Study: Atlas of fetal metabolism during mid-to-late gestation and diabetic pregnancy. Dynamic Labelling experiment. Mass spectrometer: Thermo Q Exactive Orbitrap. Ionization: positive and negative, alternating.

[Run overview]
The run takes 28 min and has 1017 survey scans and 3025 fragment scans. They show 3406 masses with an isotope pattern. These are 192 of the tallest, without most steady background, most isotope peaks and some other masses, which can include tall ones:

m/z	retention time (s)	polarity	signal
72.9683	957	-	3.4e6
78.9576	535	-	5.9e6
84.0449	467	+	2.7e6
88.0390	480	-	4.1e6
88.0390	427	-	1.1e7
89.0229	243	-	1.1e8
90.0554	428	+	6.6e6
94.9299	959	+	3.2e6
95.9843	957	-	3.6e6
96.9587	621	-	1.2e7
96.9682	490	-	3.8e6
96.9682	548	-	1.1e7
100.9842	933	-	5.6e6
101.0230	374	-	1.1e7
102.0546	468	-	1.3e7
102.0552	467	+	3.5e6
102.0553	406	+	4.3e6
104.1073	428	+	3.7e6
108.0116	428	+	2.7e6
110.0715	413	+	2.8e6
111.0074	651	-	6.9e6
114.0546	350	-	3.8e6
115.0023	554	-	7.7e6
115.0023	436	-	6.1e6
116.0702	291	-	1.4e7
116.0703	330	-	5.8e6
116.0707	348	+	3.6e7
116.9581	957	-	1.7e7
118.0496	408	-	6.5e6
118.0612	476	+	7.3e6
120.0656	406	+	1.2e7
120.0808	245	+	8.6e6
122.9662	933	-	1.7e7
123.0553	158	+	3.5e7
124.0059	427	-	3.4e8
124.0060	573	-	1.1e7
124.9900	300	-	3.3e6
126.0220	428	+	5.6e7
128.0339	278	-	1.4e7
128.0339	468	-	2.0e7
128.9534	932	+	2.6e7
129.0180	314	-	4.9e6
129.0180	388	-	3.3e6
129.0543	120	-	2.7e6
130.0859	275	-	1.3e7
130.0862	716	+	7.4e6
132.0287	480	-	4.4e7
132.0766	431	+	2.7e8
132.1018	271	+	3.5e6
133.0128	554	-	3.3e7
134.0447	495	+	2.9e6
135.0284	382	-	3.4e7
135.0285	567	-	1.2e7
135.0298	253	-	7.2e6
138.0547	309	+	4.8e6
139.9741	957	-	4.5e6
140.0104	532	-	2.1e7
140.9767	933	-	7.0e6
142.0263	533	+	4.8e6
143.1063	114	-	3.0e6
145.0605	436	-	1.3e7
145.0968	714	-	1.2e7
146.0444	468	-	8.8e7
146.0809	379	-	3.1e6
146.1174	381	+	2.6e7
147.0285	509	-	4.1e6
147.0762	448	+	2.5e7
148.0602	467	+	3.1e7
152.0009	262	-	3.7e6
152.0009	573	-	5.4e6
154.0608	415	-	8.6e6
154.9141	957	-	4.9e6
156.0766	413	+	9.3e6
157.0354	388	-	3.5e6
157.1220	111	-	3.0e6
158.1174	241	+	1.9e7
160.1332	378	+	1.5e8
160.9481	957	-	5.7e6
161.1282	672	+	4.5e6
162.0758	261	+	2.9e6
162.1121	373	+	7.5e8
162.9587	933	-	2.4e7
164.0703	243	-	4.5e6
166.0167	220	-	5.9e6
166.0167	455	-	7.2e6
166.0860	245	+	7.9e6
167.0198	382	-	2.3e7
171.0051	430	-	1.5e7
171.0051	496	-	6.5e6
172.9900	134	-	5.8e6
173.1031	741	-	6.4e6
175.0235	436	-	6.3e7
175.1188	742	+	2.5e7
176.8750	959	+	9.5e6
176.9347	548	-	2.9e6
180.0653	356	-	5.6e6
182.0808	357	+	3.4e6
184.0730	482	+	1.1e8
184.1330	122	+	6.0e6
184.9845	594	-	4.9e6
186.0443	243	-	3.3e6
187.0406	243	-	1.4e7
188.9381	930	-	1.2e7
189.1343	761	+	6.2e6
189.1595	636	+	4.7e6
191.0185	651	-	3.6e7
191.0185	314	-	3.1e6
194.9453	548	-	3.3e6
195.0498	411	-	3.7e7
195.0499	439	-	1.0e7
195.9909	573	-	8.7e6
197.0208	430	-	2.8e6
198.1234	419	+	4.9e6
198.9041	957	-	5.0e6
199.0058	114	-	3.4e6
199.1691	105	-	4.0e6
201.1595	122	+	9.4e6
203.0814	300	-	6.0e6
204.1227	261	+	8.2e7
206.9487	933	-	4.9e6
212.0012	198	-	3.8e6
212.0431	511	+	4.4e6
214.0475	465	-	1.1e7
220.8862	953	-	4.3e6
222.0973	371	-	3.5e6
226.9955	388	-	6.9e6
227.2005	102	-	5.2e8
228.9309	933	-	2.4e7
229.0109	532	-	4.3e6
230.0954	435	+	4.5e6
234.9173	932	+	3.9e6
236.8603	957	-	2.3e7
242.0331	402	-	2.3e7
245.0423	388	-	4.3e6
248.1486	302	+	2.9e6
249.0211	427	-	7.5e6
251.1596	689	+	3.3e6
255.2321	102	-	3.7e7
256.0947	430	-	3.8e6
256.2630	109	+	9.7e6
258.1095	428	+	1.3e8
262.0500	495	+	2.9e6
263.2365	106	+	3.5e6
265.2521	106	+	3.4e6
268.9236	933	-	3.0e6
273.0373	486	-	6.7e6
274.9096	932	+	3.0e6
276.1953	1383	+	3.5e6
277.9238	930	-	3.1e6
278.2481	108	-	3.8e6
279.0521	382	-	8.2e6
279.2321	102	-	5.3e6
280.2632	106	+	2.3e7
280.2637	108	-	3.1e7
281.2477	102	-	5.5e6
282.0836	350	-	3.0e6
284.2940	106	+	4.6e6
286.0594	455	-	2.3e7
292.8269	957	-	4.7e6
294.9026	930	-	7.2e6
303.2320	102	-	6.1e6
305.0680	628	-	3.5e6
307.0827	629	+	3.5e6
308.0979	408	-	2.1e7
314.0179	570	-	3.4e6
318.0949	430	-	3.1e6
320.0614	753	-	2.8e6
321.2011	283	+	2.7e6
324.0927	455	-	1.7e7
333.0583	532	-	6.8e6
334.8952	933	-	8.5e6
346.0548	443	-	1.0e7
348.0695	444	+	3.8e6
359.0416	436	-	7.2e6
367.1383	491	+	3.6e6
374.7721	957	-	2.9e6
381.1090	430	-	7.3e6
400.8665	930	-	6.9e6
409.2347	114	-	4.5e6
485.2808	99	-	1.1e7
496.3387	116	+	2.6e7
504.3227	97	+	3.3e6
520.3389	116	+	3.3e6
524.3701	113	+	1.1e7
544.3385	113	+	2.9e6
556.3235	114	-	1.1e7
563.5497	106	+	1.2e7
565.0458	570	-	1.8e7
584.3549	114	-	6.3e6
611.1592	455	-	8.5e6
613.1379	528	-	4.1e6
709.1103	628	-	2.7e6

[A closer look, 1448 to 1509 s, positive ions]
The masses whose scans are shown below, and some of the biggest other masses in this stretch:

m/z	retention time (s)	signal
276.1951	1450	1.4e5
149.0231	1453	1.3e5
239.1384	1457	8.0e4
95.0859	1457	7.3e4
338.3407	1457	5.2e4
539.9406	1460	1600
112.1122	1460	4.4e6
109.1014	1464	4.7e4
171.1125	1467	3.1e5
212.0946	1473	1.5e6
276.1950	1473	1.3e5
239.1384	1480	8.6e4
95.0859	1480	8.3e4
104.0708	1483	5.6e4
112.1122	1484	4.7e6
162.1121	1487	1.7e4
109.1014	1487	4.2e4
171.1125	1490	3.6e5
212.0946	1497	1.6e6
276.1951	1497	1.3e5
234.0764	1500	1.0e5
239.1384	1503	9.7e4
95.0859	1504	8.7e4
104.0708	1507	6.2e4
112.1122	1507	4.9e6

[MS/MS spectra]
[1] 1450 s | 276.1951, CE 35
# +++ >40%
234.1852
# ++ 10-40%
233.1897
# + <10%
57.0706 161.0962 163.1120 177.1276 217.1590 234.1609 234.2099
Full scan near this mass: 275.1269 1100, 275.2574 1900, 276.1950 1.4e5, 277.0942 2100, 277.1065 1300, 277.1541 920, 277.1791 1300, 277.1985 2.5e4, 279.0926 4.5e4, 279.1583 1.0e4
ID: Ion formula C17H26NO2+; adduct and structure open.
Assigned peaks:
  57.0706 C4H9+
  161.0962 C11H13O+
  177.1276 C12H17O+
  233.1897 C16H25O+
  234.1852 C15H24NO+

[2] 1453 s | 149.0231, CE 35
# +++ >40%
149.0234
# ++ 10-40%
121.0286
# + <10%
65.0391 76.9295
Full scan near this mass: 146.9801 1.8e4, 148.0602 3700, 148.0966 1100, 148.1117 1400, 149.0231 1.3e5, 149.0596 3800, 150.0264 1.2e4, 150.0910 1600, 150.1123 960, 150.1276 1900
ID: Ion formula C8H5O3+; adduct and structure open.
Assigned peaks:
  65.0391 C5H5+
  121.0286 C7H5O2+
  149.0234 C8H5O3+ precursor

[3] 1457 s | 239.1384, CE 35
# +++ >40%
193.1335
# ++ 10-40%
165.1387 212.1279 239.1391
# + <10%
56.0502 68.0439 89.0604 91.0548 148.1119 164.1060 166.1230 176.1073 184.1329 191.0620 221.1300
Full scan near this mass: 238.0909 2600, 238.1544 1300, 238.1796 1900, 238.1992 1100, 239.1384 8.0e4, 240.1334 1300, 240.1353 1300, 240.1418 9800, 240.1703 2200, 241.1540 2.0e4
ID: Ion formula C12H19N2O3+; adduct and structure open. Class: Carboxylic acids and derivatives.
Assigned peaks:
  91.0548 C7H7+
  148.1119 C10H14N+
  165.1387 C10H17N2+
  166.1230 C10H16NO+
  176.1073 C11H14NO+
  193.1335 C11H17N2O+
  212.1279 C11H18NO3+
  239.1391 C12H19N2O3+ precursor
Ranked candidates for C12H18N2O3 [M+H]+:
  O=C(O)C1C2CNCC(C2)C2CCCC(=O)N21: 4%
  2-amino-6-(2-formyl-5-methylpyrrol-1-yl)hexanoic acid, Cc1ccc(C=O)n1CCCCC(N)C(=O)O (in silico): 4%
  O=C(O)C1CC2(CN1)CC1(CCCC1)NC2=O: 3%
  other: 89%

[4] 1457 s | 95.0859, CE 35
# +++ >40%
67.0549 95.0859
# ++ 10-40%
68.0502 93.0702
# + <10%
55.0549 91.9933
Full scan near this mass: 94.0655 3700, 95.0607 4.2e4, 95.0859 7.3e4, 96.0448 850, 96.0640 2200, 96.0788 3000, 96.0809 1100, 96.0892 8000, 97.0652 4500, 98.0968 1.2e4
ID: Ion formula C7H11+; adduct and structure open. May be an in-source fragment.
Assigned peaks:
  55.0549 C4H7+
  67.0549 C5H7+
  95.0859 C7H11+ precursor

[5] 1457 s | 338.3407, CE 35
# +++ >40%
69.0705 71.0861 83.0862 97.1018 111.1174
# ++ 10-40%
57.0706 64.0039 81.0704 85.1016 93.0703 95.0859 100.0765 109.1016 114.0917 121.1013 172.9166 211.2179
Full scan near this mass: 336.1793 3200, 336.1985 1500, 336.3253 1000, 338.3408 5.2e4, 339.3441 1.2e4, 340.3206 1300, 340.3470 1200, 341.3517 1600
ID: [M+H]+ of C22H43NO. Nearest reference: FA 22:1 amide; the fit is partial. Double-bond position and branching are not determined.
Assigned peaks:
  57.0706 C4H9+
  69.0705 C5H9+
  71.0861 C5H11+
  81.0704 C6H9+
  83.0862 C6H11+
  85.1016 C6H13+
  93.0703 C7H9+
  95.0859 C7H11+
  97.1018 C7H13+
  100.0765 C5H10NO+
  109.1016 C8H13+
  111.1174 C8H15+
  114.0917 C6H12NO+
  121.1013 C9H13+

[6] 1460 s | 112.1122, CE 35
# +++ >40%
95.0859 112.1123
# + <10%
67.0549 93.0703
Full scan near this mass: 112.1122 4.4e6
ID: Ion formula C7H14N+; adduct and structure open.
Assigned peaks:
  67.0549 C5H7+
  95.0859 C7H11+
  112.1123 C7H14N+ precursor

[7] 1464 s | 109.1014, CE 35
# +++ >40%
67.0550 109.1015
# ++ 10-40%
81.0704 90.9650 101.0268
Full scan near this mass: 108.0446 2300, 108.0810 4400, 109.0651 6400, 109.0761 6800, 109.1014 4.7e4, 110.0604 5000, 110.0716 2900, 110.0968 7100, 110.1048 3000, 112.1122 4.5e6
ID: Ion formula C8H13+; adduct and structure open.
Assigned peaks:
  67.0550 C5H7+
  81.0704 C6H9+
  109.1015 C8H13+ precursor

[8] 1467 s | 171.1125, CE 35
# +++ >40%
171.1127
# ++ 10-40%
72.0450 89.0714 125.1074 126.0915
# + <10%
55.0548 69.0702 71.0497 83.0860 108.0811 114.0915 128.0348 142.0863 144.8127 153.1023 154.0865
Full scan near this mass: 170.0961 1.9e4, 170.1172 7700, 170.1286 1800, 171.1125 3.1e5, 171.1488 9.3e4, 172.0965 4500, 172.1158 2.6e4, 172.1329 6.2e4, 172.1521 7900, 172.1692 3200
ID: Ion formula C8H15N2O2+; adduct and structure open.
Assigned peaks:
  71.0497 C4H7O+
  72.0450 C3H6NO+
  83.0860 C6H11+
  89.0714 C3H9N2O+
  108.0811 C7H10N+
  114.0915 C6H12NO+
  125.1074 C7H13N2+
  126.0915 C7H12NO+
  142.0863 C7H12NO2+
  153.1023 C8H13N2O+
  154.0865 C8H12NO2+
  171.1127 C8H15N2O2+ precursor

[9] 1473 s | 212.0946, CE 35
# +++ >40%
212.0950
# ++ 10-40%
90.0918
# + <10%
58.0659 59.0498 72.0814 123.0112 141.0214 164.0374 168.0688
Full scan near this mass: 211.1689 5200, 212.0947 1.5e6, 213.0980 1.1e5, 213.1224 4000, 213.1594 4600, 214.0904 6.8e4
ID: Ion formula C7H18NO4S+; adduct and structure open. Class: Organic sulfonic acids and derivatives.
Assigned peaks:
  58.0659 C3H8N+
  59.0498 C3H7O+
  72.0814 C4H10N+
  90.0918 C4H12NO+
  123.0112 C3H7O3S+
  141.0214 C3H9O4S+
  164.0374 C5H10NO3S+
  168.0688 C5H14NO3S+
  212.0950 C7H18NO4S+ precursor

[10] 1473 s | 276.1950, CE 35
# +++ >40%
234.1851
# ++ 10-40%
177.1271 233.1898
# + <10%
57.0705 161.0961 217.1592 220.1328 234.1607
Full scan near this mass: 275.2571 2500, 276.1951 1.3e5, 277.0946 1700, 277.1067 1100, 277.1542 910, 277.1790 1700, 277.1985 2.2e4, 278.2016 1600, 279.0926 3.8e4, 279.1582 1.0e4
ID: Ion formula C17H26NO2+; adduct and structure open.
Assigned peaks:
  57.0705 C4H9+
  177.1271 C12H17O+
  217.1592 C15H21O+
  233.1898 C16H25O+
  234.1851 C15H24NO+

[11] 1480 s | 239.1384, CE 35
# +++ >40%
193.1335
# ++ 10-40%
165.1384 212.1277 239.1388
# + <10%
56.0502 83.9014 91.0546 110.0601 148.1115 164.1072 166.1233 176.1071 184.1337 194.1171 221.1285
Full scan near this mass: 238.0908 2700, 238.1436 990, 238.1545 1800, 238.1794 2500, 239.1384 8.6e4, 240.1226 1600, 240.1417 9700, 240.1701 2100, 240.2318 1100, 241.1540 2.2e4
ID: Ion formula C12H19N2O3+; adduct and structure open. Class: Carboxylic acids and derivatives.
Assigned peaks:
  56.0502 C3H6N+
  91.0546 C7H7+
  148.1115 C10H14N+
  165.1384 C10H17N2+
  166.1233 C10H16NO+
  176.1071 C11H14NO+
  193.1335 C11H17N2O+
  212.1277 C11H18NO3+
  239.1388 C12H19N2O3+ precursor
Ranked candidates for C12H18N2O3 [M+H]+:
  O=C(O)C1C2CNCC(C2)C2CCCC(=O)N21: 4%
  2-amino-6-(2-formyl-5-methylpyrrol-1-yl)hexanoic acid, Cc1ccc(C=O)n1CCCCC(N)C(=O)O (in silico): 4%
  O=C(O)C1CC2(CN1)CC1(CCCC1)NC2=O: 3%
  other: 89%

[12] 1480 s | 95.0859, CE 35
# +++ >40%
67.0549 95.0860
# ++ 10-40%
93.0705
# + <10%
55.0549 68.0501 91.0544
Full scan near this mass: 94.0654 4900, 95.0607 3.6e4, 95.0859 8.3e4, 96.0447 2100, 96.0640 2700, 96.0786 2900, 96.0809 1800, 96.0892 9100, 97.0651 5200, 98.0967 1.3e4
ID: Ion formula C7H11+; adduct and structure open. May be an in-source fragment.
Assigned peaks:
  55.0549 C4H7+
  67.0549 C5H7+
  95.0860 C7H11+ precursor

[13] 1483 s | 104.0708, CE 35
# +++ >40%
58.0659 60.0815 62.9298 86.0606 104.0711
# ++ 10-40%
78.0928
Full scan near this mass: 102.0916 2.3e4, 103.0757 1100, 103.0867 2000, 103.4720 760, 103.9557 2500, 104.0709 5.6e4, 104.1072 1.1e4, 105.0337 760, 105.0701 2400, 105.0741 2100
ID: Ion formula C4H10NO2+; adduct and structure open.
Assigned peaks:
  58.0659 C3H8N+
  60.0815 C3H10N+
  86.0606 C4H8NO+
  104.0711 C4H10NO2+ precursor
Ranked candidates for C4H9NO2 [M+H]+:
  1-hydroxy-1-(methylamino)propan-2-one, CNC(O)C(C)=O: 6%
  3-amino-1-hydroxybutan-2-one, CC(N)C(=O)CO: 5%
  other: 89%

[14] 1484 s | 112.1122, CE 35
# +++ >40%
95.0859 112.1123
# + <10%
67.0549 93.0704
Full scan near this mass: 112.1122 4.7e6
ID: Ion formula C7H14N+; adduct and structure open.
Assigned peaks:
  67.0549 C5H7+
  95.0859 C7H11+
  112.1123 C7H14N+ precursor

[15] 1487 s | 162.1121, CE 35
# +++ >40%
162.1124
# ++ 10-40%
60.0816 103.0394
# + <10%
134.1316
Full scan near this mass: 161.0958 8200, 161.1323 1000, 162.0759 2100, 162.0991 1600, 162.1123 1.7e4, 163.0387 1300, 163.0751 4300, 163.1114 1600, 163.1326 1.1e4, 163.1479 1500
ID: Ion formula C7H16NO3+; adduct and structure open.
Assigned peaks:
  60.0816 C3H10N+
  103.0394 C4H7O3+
  162.1124 C7H16NO3+ precursor

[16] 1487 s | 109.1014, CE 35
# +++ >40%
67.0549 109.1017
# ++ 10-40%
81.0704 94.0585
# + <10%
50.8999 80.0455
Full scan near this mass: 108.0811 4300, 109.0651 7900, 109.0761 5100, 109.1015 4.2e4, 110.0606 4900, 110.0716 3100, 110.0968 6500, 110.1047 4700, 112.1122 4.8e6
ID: Ion formula C8H13+; adduct and structure open.
Assigned peaks:
  67.0549 C5H7+
  81.0704 C6H9+
  109.1017 C8H13+ precursor

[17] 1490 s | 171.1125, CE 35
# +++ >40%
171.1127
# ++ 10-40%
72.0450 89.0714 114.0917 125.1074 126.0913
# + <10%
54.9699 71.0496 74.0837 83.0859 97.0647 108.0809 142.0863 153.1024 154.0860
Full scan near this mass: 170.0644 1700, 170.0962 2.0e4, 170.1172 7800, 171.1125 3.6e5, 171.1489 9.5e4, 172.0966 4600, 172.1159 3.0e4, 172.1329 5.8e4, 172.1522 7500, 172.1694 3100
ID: Ion formula C8H15N2O2+; adduct and structure open.
Assigned peaks:
  72.0450 C3H6NO+
  83.0859 C6H11+
  89.0714 C3H9N2O+
  108.0809 C7H10N+
  114.0917 C6H12NO+
  125.1074 C7H13N2+
  126.0913 C7H12NO+
  142.0863 C7H12NO2+
  153.1024 C8H13N2O+
  154.0860 C8H12NO2+
  171.1127 C8H15N2O2+ precursor

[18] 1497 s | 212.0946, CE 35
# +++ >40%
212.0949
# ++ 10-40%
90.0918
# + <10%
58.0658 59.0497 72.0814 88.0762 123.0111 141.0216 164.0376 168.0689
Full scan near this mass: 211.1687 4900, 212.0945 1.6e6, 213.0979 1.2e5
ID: Ion formula C7H18NO4S+; adduct and structure open. Class: Organic sulfonic acids and derivatives.
Assigned peaks:
  58.0658 C3H8N+
  59.0497 C3H7O+
  72.0814 C4H10N+
  88.0762 C4H10NO+
  90.0918 C4H12NO+
  123.0111 C3H7O3S+
  141.0216 C3H9O4S+
  164.0376 C5H10NO3S+
  168.0689 C5H14NO3S+
  212.0949 C7H18NO4S+ precursor

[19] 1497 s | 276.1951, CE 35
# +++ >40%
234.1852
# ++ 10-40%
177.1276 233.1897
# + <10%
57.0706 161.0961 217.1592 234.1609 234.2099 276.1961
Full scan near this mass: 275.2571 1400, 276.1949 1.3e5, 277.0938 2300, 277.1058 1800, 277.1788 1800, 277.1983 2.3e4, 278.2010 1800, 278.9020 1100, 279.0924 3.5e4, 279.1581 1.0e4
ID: Ion formula C17H26NO2+; adduct and structure open.
Assigned peaks:
  57.0706 C4H9+
  161.0961 C11H13O+
  177.1276 C12H17O+
  233.1897 C16H25O+
  234.1852 C15H24NO+
  276.1961 C17H26NO2+ precursor
Ranked candidates for C17H25NO2 [M+H]+:
  CC(C)(C)c1cc(C2CC(=O)N2)cc(C(C)(C)C)c1O (in silico): 10%
  3-(3,5-ditert-butyl-2-hydroxyphenyl)prop-2-enamide, CC(C)(C)c1cc(C=CC(N)=O)c(O)c(C(C)(C)C)c1: 3%
  other: 87%

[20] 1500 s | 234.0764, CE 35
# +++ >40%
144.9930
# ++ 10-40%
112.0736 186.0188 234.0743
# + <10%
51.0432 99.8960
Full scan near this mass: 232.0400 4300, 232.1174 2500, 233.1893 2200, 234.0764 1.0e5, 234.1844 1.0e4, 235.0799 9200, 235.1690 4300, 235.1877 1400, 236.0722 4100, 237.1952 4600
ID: Tentative composition C7H17NNaO4S+. A better scan would help confirm this.
Assigned peaks:
  112.0736 C4H11NNaO+
  144.9930 C3H6NaO3S+

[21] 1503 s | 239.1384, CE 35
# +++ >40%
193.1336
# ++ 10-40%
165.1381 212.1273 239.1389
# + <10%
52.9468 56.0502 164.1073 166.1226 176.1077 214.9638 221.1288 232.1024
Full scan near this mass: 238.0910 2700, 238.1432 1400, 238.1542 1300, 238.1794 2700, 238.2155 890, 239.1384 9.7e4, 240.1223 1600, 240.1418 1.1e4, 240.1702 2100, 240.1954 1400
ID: Ion formula C12H19N2O3+; adduct and structure open. Class: Carboxylic acids and derivatives.
Assigned peaks:
  164.1073 C10H14NO+
  165.1381 C10H17N2+
  166.1226 C10H16NO+
  176.1077 C11H14NO+
  193.1336 C11H17N2O+
  212.1273 C11H18NO3+
  221.1288 C12H17N2O2+
  239.1389 C12H19N2O3+ precursor
Ranked candidates for C12H18N2O3 [M+H]+:
  O=C(O)C1C2CNCC(C2)C2CCCC(=O)N21: 4%
  2-amino-6-(2-formyl-5-methylpyrrol-1-yl)hexanoic acid, Cc1ccc(C=O)n1CCCCC(N)C(=O)O (in silico): 4%
  O=C(O)C1CC2(CN1)CC1(CCCC1)NC2=O: 3%
  other: 89%

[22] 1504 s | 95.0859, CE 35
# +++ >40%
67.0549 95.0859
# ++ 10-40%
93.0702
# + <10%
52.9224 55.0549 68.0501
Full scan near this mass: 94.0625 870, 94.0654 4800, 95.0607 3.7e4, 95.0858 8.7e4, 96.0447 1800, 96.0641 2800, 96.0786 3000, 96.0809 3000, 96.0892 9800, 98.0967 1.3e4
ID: Ion formula C7H11+; adduct and structure open. May be an in-source fragment.
Assigned peaks:
  55.0549 C4H7+
  67.0549 C5H7+
  95.0859 C7H11+ precursor

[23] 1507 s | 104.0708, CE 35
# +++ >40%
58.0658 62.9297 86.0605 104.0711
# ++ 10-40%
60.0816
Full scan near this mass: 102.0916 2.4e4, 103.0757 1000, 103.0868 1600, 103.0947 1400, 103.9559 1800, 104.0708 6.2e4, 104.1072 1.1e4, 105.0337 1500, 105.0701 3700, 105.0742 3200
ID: Ion formula C4H10NO2+; adduct and structure open.
Assigned peaks:
  58.0658 C3H8N+
  60.0816 C3H10N+
  86.0605 C4H8NO+
  104.0711 C4H10NO2+ precursor

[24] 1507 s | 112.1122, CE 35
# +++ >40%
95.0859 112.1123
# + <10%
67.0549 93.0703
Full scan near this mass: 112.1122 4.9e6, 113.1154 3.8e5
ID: Ion formula C7H14N+; adduct and structure open.
Assigned peaks:
  67.0549 C5H7+
  95.0859 C7H11+
  112.1123 C7H14N+ precursor

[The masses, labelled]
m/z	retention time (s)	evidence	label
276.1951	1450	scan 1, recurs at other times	C17H26NO2+ (perhaps background, or a peak's tail)
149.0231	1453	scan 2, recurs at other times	C8H5O3+ (perhaps background, or a peak's tail)
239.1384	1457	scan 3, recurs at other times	C12H19N2O3+ (perhaps background, or a peak's tail)
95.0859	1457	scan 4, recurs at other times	C7H11+ (perhaps background, or a peak's tail)
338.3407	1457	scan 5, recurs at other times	tentatively FA 22:1 amide or an isomer, C22H43NO [M+H]+, usually a lab contaminant (perhaps background, or a peak's tail)
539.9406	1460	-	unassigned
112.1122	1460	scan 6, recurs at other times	C7H14N+ (perhaps background, or a peak's tail)
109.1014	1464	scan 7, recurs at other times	C8H13+ (perhaps background, or a peak's tail)
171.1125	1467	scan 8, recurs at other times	C8H15N2O2+ (perhaps background, or a peak's tail)
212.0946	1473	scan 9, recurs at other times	C7H18NO4S+ (perhaps background, or a peak's tail)
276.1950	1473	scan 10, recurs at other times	C17H26NO2+ (perhaps background, or a peak's tail)
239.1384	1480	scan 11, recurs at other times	C12H19N2O3+ (perhaps background, or a peak's tail)
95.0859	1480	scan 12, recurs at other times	C7H11+ (perhaps background, or a peak's tail)
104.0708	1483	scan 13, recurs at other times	C4H10NO2+ (perhaps background, or a peak's tail)
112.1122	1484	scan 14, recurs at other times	C7H14N+ (perhaps background, or a peak's tail)
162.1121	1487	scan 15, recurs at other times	C7H16NO3+ (perhaps background, or a peak's tail)
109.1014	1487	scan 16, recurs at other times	C8H13+ (perhaps background, or a peak's tail)
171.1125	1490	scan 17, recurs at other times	C8H15N2O2+ (perhaps background, or a peak's tail)
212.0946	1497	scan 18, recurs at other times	C7H18NO4S+ (perhaps background, or a peak's tail)
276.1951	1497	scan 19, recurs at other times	C17H26NO2+ (perhaps background, or a peak's tail)
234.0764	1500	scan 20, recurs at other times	tentatively C7H17NNaO4S+ (perhaps background, or a peak's tail)
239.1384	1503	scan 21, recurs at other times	C12H19N2O3+ (perhaps background, or a peak's tail)
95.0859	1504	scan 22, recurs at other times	C7H11+ (perhaps background, or a peak's tail)
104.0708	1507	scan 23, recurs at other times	C4H10NO2+ (perhaps background, or a peak's tail)
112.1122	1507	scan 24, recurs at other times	C7H14N+ (perhaps background, or a peak's tail)